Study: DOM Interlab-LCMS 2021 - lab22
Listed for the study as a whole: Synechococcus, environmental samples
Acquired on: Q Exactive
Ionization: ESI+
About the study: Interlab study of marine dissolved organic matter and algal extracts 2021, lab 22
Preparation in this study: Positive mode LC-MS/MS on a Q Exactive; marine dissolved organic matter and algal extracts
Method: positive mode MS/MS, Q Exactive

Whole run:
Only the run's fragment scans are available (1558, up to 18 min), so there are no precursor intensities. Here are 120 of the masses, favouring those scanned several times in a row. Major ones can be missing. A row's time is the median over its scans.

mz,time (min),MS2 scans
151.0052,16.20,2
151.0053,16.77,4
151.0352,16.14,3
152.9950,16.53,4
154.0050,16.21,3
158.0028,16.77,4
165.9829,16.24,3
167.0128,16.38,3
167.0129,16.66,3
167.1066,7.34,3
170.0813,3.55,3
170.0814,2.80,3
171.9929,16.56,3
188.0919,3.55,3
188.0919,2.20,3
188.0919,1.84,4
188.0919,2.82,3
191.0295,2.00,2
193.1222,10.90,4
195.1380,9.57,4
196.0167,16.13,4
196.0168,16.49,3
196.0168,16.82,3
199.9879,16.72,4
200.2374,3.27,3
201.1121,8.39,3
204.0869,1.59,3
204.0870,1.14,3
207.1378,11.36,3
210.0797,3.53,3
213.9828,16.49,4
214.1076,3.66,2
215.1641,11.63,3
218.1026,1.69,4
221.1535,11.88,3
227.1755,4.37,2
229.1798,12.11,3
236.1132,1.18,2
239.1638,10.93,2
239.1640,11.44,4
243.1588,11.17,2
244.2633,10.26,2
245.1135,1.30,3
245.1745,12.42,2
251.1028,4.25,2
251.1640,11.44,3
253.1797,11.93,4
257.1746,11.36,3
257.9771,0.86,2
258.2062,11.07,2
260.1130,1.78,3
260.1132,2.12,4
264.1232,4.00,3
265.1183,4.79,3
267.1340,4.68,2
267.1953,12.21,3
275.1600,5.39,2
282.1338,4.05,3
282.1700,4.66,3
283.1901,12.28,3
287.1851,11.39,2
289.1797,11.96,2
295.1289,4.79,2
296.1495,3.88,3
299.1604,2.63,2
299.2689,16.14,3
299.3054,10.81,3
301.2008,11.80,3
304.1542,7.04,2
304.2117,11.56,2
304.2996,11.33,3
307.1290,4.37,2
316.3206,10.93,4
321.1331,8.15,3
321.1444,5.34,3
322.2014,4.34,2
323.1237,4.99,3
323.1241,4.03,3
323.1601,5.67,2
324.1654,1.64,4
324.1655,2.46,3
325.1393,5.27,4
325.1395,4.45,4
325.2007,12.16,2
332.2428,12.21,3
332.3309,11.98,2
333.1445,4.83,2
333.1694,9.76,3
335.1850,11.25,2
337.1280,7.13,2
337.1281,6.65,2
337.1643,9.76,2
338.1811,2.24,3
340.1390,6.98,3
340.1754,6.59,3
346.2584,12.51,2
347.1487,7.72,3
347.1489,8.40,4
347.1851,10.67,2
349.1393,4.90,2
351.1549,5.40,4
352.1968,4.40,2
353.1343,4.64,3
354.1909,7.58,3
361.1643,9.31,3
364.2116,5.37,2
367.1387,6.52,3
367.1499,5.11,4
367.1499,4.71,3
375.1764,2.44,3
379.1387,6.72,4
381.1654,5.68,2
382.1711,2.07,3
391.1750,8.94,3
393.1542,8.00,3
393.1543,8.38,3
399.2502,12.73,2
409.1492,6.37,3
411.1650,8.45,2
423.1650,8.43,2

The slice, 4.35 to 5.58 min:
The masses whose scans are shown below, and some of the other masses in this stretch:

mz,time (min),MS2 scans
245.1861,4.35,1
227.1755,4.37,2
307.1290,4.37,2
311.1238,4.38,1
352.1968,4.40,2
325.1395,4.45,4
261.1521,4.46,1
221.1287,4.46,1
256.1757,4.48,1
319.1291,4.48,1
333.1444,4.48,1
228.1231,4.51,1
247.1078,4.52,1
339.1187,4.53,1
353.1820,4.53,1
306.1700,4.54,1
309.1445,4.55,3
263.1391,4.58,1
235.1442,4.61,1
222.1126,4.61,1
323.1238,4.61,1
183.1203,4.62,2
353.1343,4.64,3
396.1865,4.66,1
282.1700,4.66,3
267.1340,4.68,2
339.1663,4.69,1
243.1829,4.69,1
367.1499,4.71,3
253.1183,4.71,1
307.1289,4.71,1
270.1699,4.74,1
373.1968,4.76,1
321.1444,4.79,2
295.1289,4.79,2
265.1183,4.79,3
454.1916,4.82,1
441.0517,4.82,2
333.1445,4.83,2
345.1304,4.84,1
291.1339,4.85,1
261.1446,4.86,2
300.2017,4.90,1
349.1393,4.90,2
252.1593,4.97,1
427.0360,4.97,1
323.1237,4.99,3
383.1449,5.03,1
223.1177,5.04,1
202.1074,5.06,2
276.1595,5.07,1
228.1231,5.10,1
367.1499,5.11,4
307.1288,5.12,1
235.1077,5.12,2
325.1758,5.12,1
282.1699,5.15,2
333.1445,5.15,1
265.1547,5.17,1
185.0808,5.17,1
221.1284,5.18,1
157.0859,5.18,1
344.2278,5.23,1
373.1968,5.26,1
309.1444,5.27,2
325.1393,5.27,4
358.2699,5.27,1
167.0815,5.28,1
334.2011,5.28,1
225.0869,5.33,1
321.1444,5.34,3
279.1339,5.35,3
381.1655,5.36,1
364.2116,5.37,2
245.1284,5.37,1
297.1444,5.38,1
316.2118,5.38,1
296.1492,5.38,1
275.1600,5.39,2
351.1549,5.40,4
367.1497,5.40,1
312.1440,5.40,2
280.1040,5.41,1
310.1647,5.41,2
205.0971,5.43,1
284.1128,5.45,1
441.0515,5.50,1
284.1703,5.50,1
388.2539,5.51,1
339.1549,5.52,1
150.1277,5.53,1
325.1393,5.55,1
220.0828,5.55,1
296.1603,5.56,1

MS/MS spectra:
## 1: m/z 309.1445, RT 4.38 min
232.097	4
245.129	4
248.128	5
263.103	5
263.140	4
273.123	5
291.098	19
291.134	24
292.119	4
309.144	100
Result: Ion formula C15H21N2O5+; adduct and structure open. (p = 0.97).
Annotated peaks: 232.097 C13H14NO3+ | 245.129 C14H17N2O2+ | 248.128 C14H18NO3+ | 263.103 C13H15N2O4+ | 263.140 C14H19N2O3+ | 273.123 C15H17N2O3+ | 291.134 C15H19N2O4+ | 292.119 C15H18NO5+ | 309.144 C15H21N2O5+ (precursor)

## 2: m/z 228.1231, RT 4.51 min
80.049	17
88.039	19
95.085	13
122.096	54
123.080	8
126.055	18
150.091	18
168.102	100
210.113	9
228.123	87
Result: Ion C11H18NO4+, likely [M+H]+ of C11H17NO4; structure open. (p = 0.71). Likely class: Carboxylic acids and derivatives.
Annotated peaks: 80.049 C5H6N+ | 88.039 C3H6NO2+ | 95.085 C7H11+ | 122.096 C8H12N+ | 123.080 C8H11O+ | 126.055 C6H8NO2+ | 150.091 C9H12NO+ | 168.102 C9H14NO2+ | 210.113 C11H16NO3+ | 228.123 C11H18NO4+ (precursor)

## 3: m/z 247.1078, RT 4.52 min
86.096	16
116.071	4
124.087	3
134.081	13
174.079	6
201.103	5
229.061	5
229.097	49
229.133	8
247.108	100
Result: Ion formula C13H15N2O3+; adduct and structure open. (p = 1.00).
Annotated peaks: 116.071 C5H10NO2+ | 174.079 C10H10N2O+• | 201.103 C12H13N2O+ | 229.097 C13H13N2O2+ | 247.108 C13H15N2O3+ (precursor)

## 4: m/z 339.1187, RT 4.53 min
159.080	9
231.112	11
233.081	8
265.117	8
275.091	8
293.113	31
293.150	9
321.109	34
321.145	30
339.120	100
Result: Ion C15H19N2O7+, likely [M+H]+ of C15H18N2O7; structure open. (p = 0.83).
Annotated peaks: 159.080 C11H11O+ | 231.112 C13H15N2O2+ | 233.081 C13H13O4+ | 293.113 C14H17N2O5+ | 321.109 C15H17N2O6+ | 339.120 C15H19N2O7+ (precursor)
Possible structures for C15H18N2O7 [M+H]+ (probability): COc1cc(N2C(=O)NC(CCC(=O)O)C2=O)cc(OC)c1OC (0.44) | something else (0.56)

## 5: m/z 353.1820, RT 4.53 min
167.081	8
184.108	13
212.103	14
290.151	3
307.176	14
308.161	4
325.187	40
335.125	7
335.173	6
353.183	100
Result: Ion formula C16H25N4O5+; adduct and structure open. (p = 1.00).
Annotated peaks: 167.081 C8H11N2O2+ | 184.108 C8H14N3O2+ | 212.103 C9H14N3O3+ | 290.151 C15H20N3O3+ | 307.176 C15H23N4O3+ | 308.161 C15H22N3O4+ | 325.187 C15H25N4O4+ | 353.183 C16H25N4O5+ (precursor)

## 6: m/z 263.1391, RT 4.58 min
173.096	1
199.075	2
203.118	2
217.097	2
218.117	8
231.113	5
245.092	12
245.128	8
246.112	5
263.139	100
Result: Ion formula probably C14H19N2O3+. (p = 0.61).
Annotated peaks: 173.096 C12H13O+ | 199.075 C13H11O2+ | 203.118 C12H15N2O+ | 217.097 C12H13N2O2+ | 218.117 C13H16NO2+ | 231.113 C13H15N2O2+ | 245.128 C14H17N2O2+ | 246.112 C14H16NO3+ | 263.139 C14H19N2O3+ (precursor)

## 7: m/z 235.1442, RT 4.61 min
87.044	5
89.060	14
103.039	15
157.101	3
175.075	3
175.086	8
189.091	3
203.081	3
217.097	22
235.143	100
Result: Ion formula probably C13H19N2O2+. Another ion of the same compound would help confirm this. (p = 0.81).
Annotated peaks: 87.044 C4H7O2+ | 157.101 C12H13+ | 175.075 C11H11O2+ | 175.086 C10H11N2O+ | 189.091 C12H13O2+ | 235.143 C13H19N2O2+ (precursor)

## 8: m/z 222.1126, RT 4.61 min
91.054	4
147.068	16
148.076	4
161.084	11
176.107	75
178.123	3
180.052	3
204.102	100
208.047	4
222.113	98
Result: Ion C12H16NO3+, likely [M+H]+ of C12H15NO3; structure open. (p = 0.92).
Annotated peaks: 91.054 C7H7+ | 147.068 C9H9NO+• | 148.076 C9H10NO+ | 161.084 C10H11NO+• | 176.107 C11H14NO+ | 204.102 C12H14NO2+ | 222.113 C12H16NO3+ (precursor)

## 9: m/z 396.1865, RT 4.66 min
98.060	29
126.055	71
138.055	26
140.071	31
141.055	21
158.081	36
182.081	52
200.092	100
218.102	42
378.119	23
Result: Ion C16H30NO10+, likely [M+H]+ of C16H29NO10; structure open. (p = 0.93). Likely class: Organooxygen compounds.
Annotated peaks: 98.060 C5H8NO+ | 126.055 C6H8NO2+ | 138.055 C7H8NO2+ | 140.071 C7H10NO2+ | 141.055 C7H9O3+ | 158.081 C7H12NO3+ | 182.081 C9H12NO3+ | 200.092 C9H14NO4+ | 218.102 C9H16NO5+

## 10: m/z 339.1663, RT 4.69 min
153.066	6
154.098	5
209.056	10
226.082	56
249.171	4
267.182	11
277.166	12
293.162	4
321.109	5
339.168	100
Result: Ion formula probably C15H23N4O5+. (p = 0.81).
Annotated peaks: 153.066 C7H9N2O2+ | 154.098 C7H12N3O+ | 209.056 C9H9N2O4+ | 226.082 C9H12N3O4+ | 249.171 C13H21N4O+ | 267.182 C13H23N4O2+ | 277.166 C14H21N4O2+ | 293.162 C14H21N4O3+ | 339.168 C15H23N4O5+ (precursor)

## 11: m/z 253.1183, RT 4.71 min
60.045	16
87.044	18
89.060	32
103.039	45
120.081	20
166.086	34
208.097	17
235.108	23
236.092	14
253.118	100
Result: Ion formula C12H17N2O4+; adduct and structure open. (p = 0.99).
Annotated peaks: 60.045 C2H6NO+ | 87.044 C4H7O2+ | 89.060 C4H9O2+ | 103.039 C4H7O3+ | 120.081 C8H10N+ | 166.086 C9H12NO2+ | 208.097 C11H14NO3+ | 235.108 C12H15N2O3+ | 236.092 C12H14NO4+ | 253.118 C12H17N2O4+ (precursor)

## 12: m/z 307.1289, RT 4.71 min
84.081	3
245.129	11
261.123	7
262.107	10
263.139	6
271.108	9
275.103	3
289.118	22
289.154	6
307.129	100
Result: Ion formula C15H19N2O5+; adduct and structure open. (p = 0.99).
Annotated peaks: 84.081 C5H10N+ | 245.129 C14H17N2O2+ | 261.123 C14H17N2O3+ | 262.107 C14H16NO4+ | 263.139 C14H19N2O3+ | 271.108 C15H15N2O3+ | 275.103 C14H15N2O4+ | 289.118 C15H17N2O4+ | 307.129 C15H19N2O5+ (precursor)

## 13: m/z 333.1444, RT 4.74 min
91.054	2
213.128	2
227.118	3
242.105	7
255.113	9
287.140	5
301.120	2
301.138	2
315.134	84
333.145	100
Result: Ion C17H21N2O5+, likely [M+H]+ of C17H20N2O5; structure open. (p = 0.90).
Annotated peaks: 255.113 C15H15N2O2+ | 287.140 C16H19N2O3+ | 315.134 C17H19N2O4+ | 333.145 C17H21N2O5+ (precursor)

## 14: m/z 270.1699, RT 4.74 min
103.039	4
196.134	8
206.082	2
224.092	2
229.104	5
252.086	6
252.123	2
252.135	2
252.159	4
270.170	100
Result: Ion formula probably C14H24NO4+. (p = 0.71).
Annotated peaks: 103.039 C4H7O3+ | 196.134 C11H18NO2+ | 252.135 C14H20O4+• | 252.159 C14H22NO3+ | 270.170 C14H24NO4+ (precursor)

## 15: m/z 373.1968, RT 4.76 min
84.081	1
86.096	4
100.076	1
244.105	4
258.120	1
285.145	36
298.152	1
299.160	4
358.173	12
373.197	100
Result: Ion C17H29N2O7+, likely [M+H]+ of C17H28N2O7; structure open. (p = 0.93).
Annotated peaks: 86.096 C5H12N+ | 244.105 C10H16N2O5+• | 285.145 C13H21N2O5+ | 299.160 C14H23N2O5+ | 358.173 C16H26N2O7+• | 373.197 C17H29N2O7+ (precursor)

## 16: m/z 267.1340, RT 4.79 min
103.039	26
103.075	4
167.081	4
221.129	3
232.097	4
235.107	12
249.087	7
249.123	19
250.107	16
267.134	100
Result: Ion formula probably C13H19N2O4+. (p = 0.84).
Annotated peaks: 103.039 C4H7O3+ | 103.075 C5H11O2+ | 167.081 C8H11N2O2+ | 221.129 C12H17N2O2+ | 232.097 C13H14NO3+ | 235.107 C12H15N2O3+ | 249.123 C13H17N2O3+ | 250.107 C13H16NO4+ | 267.134 C13H19N2O4+ (precursor)

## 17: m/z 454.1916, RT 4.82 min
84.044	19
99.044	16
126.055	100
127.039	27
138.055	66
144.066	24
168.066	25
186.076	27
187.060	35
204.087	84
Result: Ion C18H32NO12+, likely [M+H]+ of C18H31NO12; structure open. (p = 0.98).
Annotated peaks: 84.044 C4H6NO+ | 99.044 C5H7O2+ | 126.055 C6H8NO2+ | 127.039 C6H7O3+ | 138.055 C7H8NO2+ | 144.066 C6H10NO3+ | 168.066 C8H10NO3+ | 186.076 C8H12NO4+ | 187.060 C8H11O5+ | 204.087 C8H14NO5+

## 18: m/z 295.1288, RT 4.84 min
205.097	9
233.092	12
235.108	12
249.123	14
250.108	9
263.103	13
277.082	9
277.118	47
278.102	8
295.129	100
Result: Ion C14H19N2O5+, likely [M+H]+ of C14H18N2O5; structure open. (p = 0.84).
Annotated peaks: 205.097 C11H13N2O2+ | 233.092 C12H13N2O3+ | 235.108 C12H15N2O3+ | 249.123 C13H17N2O3+ | 250.108 C13H16NO4+ | 263.103 C13H15N2O4+ | 277.118 C14H17N2O4+ | 278.102 C14H16NO5+ | 295.129 C14H19N2O5+ (precursor)
Possible structures for C14H18N2O5 [M+H]+ (probability): NC(=O)CCC(NC(Cc1ccccc1)C(=O)O)C(=O)O (0.50) | Aspartame, COC(=O)C(Cc1ccccc1)NC(=O)C(N)CC(=O)O (0.20) | Glutamylphenylalanine, NC(CCC(=O)NC(Cc1ccccc1)C(=O)O)C(=O)O (0.08) | something else (0.22)

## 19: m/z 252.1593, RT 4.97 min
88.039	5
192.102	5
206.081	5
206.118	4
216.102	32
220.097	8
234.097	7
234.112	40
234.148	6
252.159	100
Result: Ion formula probably C14H22NO3+.

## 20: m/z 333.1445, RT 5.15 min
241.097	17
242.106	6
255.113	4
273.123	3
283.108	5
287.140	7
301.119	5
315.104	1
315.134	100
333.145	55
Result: Ion formula C17H21N2O5+; adduct and structure open. (p = 1.00).
Annotated peaks: 241.097 C14H13N2O2+ | 255.113 C15H15N2O2+ | 283.108 C16H15N2O3+ | 287.140 C16H19N2O3+ | 301.119 C16H17N2O4+ | 315.134 C17H19N2O4+ | 333.145 C17H21N2O5+ (precursor)

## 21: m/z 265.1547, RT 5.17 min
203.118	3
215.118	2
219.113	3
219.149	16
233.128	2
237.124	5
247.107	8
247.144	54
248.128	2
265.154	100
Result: Ion formula C14H21N2O3+; adduct and structure open. (p = 1.00).
Annotated peaks: 203.118 C12H15N2O+ | 219.113 C12H15N2O2+ | 219.149 C13H19N2O+ | 237.124 C12H17N2O3+ | 247.144 C14H19N2O2+ | 265.154 C14H21N2O3+ (precursor)

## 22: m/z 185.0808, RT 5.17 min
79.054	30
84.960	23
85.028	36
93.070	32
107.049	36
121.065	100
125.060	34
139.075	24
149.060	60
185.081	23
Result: Ion formula C9H13O4+; adduct and structure open. (p = 1.00).
Annotated peaks: 79.054 C6H7+ | 85.028 C4H5O2+ | 93.070 C7H9+ | 107.049 C7H7O+ | 121.065 C8H9O+ | 125.060 C7H9O2+ | 139.075 C8H11O2+ | 149.060 C9H9O2+ | 185.081 C9H13O4+ (precursor)

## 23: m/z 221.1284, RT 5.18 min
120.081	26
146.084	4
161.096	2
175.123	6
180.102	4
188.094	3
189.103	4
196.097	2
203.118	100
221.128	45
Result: Ion C12H17N2O2+, likely [M+H]+ of C12H16N2O2; structure open. (p = 0.78).
Annotated peaks: 120.081 C8H10N+ | 175.123 C11H15N2+ | 180.102 C10H14NO2+ | 189.103 C11H13N2O+ | 203.118 C12H15N2O+ | 221.128 C12H17N2O2+ (precursor)

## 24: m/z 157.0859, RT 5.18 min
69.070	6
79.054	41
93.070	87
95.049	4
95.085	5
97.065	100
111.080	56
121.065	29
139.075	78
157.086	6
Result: Ion C8H13O3+, likely [M+H]+ of C8H12O3; structure open. (p = 0.90).
Annotated peaks: 69.070 C5H9+ | 79.054 C6H7+ | 93.070 C7H9+ | 95.049 C6H7O+ | 95.085 C7H11+ | 97.065 C6H9O+ | 111.080 C7H11O+ | 121.065 C8H9O+ | 139.075 C8H11O2+ | 157.086 C8H13O3+ (precursor)
Possible structures for C8H12O3 [M+H]+ (probability): 4-(3-oxobutyl)oxolan-2-one, CC(=O)CCC1COC(=O)C1 (0.14) | 5-(3-oxobutyl)oxolan-2-one, CC(=O)CCC1CCC(=O)O1 (0.07) | 5,5-dimethyl-3,3a,6,6a-tetrahydrofuro[3,2-b]furan-2-one, CC1(C)CC2OC(=O)CC2O1 (0.06) | something else (0.73)

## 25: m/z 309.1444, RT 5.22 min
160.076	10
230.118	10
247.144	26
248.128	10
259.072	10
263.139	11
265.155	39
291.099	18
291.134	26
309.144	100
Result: Ion formula C15H21N2O5+; adduct and structure open. (p = 1.00).
Annotated peaks: 160.076 C10H10NO+ | 230.118 C14H16NO2+ | 247.144 C14H19N2O2+ | 248.128 C14H18NO3+ | 263.139 C14H19N2O3+ | 265.155 C14H21N2O3+ | 291.134 C15H19N2O4+ | 309.144 C15H21N2O5+ (precursor)

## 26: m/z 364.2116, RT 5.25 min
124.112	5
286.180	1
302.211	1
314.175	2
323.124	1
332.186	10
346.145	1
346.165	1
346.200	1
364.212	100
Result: Ion C20H30NO5+, likely [M+H]+ of C20H29NO5; structure open. (p = 0.79).
Annotated peaks: 124.112 C8H14N+ | 286.180 C18H24NO2+ | 302.211 C19H28NO2+ | 314.175 C19H24NO3+ | 332.186 C19H26NO4+ | 346.200 C20H28NO4+ | 364.212 C20H30NO5+ (precursor)

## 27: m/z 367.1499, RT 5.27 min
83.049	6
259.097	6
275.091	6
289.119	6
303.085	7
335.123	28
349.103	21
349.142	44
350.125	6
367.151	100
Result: Ion formula probably C17H23N2O7+. A better scan would help confirm this. (p = 0.87).
Annotated peaks: 83.049 C5H7O+ | 259.097 C15H15O4+ | 275.091 C15H15O5+ | 303.085 C16H15O6+ | 335.123 C16H19N2O6+ | 350.125 C17H20NO7+ | 367.151 C17H23N2O7+ (precursor)

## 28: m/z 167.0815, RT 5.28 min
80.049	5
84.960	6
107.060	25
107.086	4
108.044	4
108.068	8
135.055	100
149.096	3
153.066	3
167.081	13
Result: Ion C8H11N2O2+, likely [M+H]+ of C8H10N2O2; structure open. (p = 0.99).
Annotated peaks: 80.049 C5H6N+ | 107.060 C6H7N2+ | 135.055 C7H7N2O+ | 167.081 C8H11N2O2+ (precursor)

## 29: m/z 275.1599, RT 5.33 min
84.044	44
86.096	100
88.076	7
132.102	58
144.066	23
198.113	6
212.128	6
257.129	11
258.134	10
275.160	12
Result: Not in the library, but it fragments like gamma-Glutamylleucine (CC(C)CC(NC(=O)CCC(N)C(=O)O)C(=O)O) offset by +14.0157 = +CH2. Formula C12H22N2O5, [M+H]+. Reads as one more CH2 (methylated form or homolog). Treat the relationship as a lead only.
Annotated peaks: 84.044 C4H6NO+ | 86.096 C5H12N+ | 132.102 C6H14NO2+ | 144.066 C6H10NO3+ | 198.113 C10H16NO3+ | 212.128 C11H18NO3+ | 258.134 C12H20NO5+ | 275.160 C12H23N2O5+ (precursor)

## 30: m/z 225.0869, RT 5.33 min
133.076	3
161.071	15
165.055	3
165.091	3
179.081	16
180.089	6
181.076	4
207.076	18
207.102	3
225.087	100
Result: Ion C10H13N2O4+, likely [M+H]+ of C10H12N2O4; structure open. (p = 0.90).
Annotated peaks: 133.076 C8H9N2+ | 161.071 C9H9N2O+ | 165.055 C9H9O3+ | 179.081 C9H11N2O2+ | 180.089 C9H12N2O2+• | 207.076 C10H11N2O3+ | 225.087 C10H13N2O4+ (precursor)

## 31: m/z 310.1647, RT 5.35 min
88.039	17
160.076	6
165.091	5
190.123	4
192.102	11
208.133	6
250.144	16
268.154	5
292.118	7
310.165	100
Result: Ion formula C16H24NO5+; adduct and structure open. (p = 1.00).
Annotated peaks: 88.039 C3H6NO2+ | 160.076 C10H10NO+ | 165.091 C10H13O2+ | 190.123 C12H16NO+ | 192.102 C11H14NO2+ | 208.133 C12H18NO2+ | 250.144 C14H20NO3+ | 268.154 C14H22NO4+ | 310.165 C16H24NO5+ (precursor)

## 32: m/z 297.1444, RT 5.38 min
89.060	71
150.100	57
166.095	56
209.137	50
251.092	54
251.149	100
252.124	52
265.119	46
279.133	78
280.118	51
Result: Ion formula probably C14H21N2O5+. Another ion of the same compound would help confirm this. (p = 0.75).
Annotated peaks: 89.060 C4H9O2+ | 251.092 C13H15O5+ | 252.124 C13H18NO4+ | 265.119 C13H17N2O4+ | 279.133 C14H19N2O4+ | 280.118 C14H18NO5+

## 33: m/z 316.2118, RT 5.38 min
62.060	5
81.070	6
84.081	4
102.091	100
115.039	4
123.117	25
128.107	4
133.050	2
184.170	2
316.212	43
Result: Ion C16H30NO5+, likely [M+H]+ of C16H29NO5; structure open. (p = 0.91).
Annotated peaks: 62.060 C2H8NO+ | 81.070 C6H9+ | 102.091 C5H12NO+ | 115.039 C5H7O3+ | 123.117 C9H15+ | 316.212 C16H30NO5+ (precursor)
Possible structures for C16H29NO5 [M+H]+ (probability): COC(=O)CCC(=O)OCCN1C(C)(C)CC(O)CC1(C)C (0.11) | CC1(C)CC(OC(=O)CCCC(=O)O)CC(C)(C)N1CCO (in silico) (0.03) | COC(=O)CCC(=O)OC1CC(C)(C)N(CCO)C(C)(C)C1 (in silico) (0.03) | something else (0.83)

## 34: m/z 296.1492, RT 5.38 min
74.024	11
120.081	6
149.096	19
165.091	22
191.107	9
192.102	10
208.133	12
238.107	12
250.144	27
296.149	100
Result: Ion C15H22NO5+, likely [M+H]+ of C15H21NO5; structure open. (p = 0.87).
Annotated peaks: 74.024 C2H4NO2+ | 120.081 C8H10N+ | 149.096 C10H13O+ | 165.091 C10H13O2+ | 191.107 C12H15O2+ | 192.102 C11H14NO2+ | 208.133 C12H18NO2+ | 238.107 C12H16NO4+ | 250.144 C14H20NO3+ | 296.149 C15H22NO5+ (precursor)

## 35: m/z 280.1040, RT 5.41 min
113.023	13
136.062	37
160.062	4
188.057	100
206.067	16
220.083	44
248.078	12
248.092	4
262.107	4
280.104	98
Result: Ion C11H14N5O4+, likely [M+H]+ of C11H13N5O4; structure open. (p = 0.97).
Annotated peaks: 113.023 C5H5O3+ | 136.062 C5H6N5+ | 188.057 C8H6N5O+ | 206.067 C8H8N5O2+ | 220.083 C9H10N5O2+ | 248.078 C10H10N5O3+ | 280.104 C11H14N5O4+ (precursor)
Possible structures for C11H13N5O4 [M+H]+ (probability): COC(=O)CC(Nc1ncnc2nc[nH]c12)C(=O)OC (in silico) (0.17) | something else (0.83)

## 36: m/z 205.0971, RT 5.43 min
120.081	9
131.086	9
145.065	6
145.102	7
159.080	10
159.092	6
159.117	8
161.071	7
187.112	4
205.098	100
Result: Ion formula probably C11H13N2O2+. (p = 0.65).
Annotated peaks: 120.081 C8H10N+ | 131.086 C10H11+ | 145.065 C10H9O+ | 159.092 C10H11N2+ | 161.071 C9H9N2O+ | 205.098 C11H13N2O2+ (precursor)

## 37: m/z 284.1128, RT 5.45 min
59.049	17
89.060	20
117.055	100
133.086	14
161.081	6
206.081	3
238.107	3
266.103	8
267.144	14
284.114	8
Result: Ion formula C13H18NO6+; adduct and structure open. (p = 0.98).
Annotated peaks: 59.049 C3H7O+ | 89.060 C4H9O2+ | 117.055 C5H9O3+ | 133.086 C6H13O3+ | 161.081 C7H13O4+ | 266.103 C13H16NO5+ | 284.114 C13H18NO6+ (precursor)

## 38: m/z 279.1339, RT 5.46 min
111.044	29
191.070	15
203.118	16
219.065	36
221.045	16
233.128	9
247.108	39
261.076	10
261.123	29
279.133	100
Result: Ion formula probably C14H19N2O4+. (p = 0.88).
Annotated peaks: 111.044 C6H7O2+ | 191.070 C11H11O3+ | 203.118 C12H15N2O+ | 219.065 C12H11O4+ | 233.128 C13H17N2O2+ | 247.108 C13H15N2O3+ | 261.123 C14H17N2O3+ | 279.133 C14H19N2O4+ (precursor)

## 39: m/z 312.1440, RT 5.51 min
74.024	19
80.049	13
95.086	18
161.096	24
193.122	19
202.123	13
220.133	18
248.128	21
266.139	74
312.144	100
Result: [M+H]+ of 3-Pyrrolidineacetic acid, 2-carboxy-4-[(1Z,3E,5R)-5-carboxy-1-methyl-1,3-hexadien-1-yl]-, (2S,3S,4S)- (C15H21NO6); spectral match. CC(C=CC=C(C)C1CNC(C(=O)O)C1CC(=O)O)C(=O)O.
Annotated peaks: 74.024 C2H4NO2+ | 80.049 C5H6N+ | 95.086 C7H11+ | 161.096 C11H13O+ | 193.122 C12H17O2+ | 202.123 C13H16NO+ | 220.133 C13H18NO2+ | 248.128 C14H18NO3+ | 266.139 C14H20NO4+ | 312.144 C15H22NO6+ (precursor)

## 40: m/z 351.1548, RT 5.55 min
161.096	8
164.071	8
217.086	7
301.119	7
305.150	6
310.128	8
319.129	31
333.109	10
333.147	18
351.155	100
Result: Ion formula C17H23N2O6+; adduct and structure open. (p = 1.00).
Annotated peaks: 161.096 C11H13O+ | 164.071 C9H10NO2+ | 217.086 C13H13O3+ | 301.119 C16H17N2O4+ | 305.150 C16H21N2O4+ | 310.128 C15H20NO6+ | 319.129 C16H19N2O5+ | 351.155 C17H23N2O6+ (precursor)

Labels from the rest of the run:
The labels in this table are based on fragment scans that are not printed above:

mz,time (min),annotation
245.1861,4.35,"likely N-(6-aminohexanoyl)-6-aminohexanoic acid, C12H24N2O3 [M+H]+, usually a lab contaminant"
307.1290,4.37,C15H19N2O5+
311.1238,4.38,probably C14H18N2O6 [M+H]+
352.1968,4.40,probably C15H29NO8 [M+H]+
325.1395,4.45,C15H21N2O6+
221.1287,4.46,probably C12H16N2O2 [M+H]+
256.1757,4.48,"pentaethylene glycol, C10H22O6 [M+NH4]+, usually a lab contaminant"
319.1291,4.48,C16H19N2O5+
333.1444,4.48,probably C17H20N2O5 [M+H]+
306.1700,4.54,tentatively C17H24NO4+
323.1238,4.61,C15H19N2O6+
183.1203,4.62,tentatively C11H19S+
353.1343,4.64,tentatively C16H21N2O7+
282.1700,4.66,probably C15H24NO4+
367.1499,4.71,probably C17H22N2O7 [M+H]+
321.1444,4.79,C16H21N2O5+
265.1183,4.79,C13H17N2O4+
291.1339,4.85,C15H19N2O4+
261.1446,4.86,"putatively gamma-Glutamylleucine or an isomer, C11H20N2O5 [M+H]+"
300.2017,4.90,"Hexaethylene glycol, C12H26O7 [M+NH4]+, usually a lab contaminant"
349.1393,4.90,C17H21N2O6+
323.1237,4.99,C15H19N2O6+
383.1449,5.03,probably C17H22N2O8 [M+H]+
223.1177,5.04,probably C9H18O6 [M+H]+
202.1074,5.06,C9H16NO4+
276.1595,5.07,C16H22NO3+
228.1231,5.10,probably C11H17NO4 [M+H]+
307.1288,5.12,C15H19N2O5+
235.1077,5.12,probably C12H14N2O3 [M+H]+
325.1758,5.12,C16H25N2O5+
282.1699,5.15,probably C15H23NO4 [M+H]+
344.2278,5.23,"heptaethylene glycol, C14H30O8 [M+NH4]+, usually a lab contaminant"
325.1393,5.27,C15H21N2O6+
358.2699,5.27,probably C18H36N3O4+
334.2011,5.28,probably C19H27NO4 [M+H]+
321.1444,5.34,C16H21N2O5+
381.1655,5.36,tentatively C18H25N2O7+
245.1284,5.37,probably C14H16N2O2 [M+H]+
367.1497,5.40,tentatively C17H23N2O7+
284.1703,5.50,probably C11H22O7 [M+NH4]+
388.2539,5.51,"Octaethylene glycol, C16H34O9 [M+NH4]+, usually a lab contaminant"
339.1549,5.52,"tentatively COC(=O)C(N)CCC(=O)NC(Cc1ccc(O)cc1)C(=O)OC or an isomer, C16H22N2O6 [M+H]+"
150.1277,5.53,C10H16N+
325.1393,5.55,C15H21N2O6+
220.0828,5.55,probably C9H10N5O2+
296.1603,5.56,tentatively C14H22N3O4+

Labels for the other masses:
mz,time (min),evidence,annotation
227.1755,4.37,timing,"probably [M+H-H2O]+ of the molecule that gives 245.1861 (likely N-(6-aminohexanoyl)-6-aminohexanoic acid), usually a lab contaminant"
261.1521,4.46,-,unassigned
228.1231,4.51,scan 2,probably C11H17NO4 [M+H]+
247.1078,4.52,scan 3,C13H15N2O3+
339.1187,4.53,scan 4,probably C15H18N2O7 [M+H]+
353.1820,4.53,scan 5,C16H25N4O5+
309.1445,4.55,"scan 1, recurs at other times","C15H21N2O5+ (perhaps background, or a peak's tail)"
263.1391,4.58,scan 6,tentatively C14H19N2O3+
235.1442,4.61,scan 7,tentatively C13H19N2O2+
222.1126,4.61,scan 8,probably C12H15NO3 [M+H]+
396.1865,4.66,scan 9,probably C16H29NO10 [M+H]+
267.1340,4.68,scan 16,tentatively C13H19N2O4+
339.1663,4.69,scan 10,tentatively C15H23N4O5+
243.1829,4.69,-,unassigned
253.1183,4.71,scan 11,C12H17N2O4+
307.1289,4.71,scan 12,C15H19N2O5+
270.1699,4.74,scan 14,tentatively C14H24NO4+
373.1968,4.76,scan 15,probably C17H28N2O7 [M+H]+
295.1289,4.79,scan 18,probably C14H18N2O5 [M+H]+
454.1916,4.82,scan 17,probably C18H31NO12 [M+H]+
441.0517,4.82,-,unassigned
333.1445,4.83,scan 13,probably C17H20N2O5 [M+H]+
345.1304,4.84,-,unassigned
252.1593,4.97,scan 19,tentatively C14H22NO3+
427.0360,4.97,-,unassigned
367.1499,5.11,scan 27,tentatively C17H23N2O7+
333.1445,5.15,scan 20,C17H21N2O5+
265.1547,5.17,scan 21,C14H21N2O3+
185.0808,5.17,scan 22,C9H13O4+
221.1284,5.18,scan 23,probably C12H16N2O2 [M+H]+
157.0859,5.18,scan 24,probably C8H12O3 [M+H]+
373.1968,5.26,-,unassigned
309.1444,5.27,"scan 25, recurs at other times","C15H21N2O5+ (perhaps background, or a peak's tail)"
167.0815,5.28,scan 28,probably C8H10N2O2 [M+H]+
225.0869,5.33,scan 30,probably C10H12N2O4 [M+H]+
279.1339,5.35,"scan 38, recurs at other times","tentatively C14H19N2O4+ (perhaps background, or a peak's tail)"
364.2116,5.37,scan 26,probably C20H29NO5 [M+H]+
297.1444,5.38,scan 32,tentatively C14H21N2O5+
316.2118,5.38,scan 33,probably C16H29NO5 [M+H]+
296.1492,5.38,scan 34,probably C15H21NO5 [M+H]+
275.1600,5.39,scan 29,probably C12H22N2O5 [M+H]+
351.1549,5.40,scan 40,C17H23N2O6+
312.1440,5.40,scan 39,"putatively 3-Pyrrolidineacetic acid, 2-carboxy-4-[(1Z,3E,5R)-5-carboxy-1-methyl-1,3-hexadien-1-yl]-, (2S,3S,4S)-, C15H21NO6 [M+H]+"
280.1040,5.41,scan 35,probably C11H13N5O4 [M+H]+
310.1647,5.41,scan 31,C16H24NO5+
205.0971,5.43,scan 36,tentatively C11H13N2O2+
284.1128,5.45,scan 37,C13H18NO6+
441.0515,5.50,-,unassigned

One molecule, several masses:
- At 4.35 min, 2 masses probably come from one molecule, likely N-(6-aminohexanoyl)-6-aminohexanoic acid (C12H24N2O3), usually a lab contaminant: 245.1861 [M+H]+ and 227.1755 [M+H-H2O]+.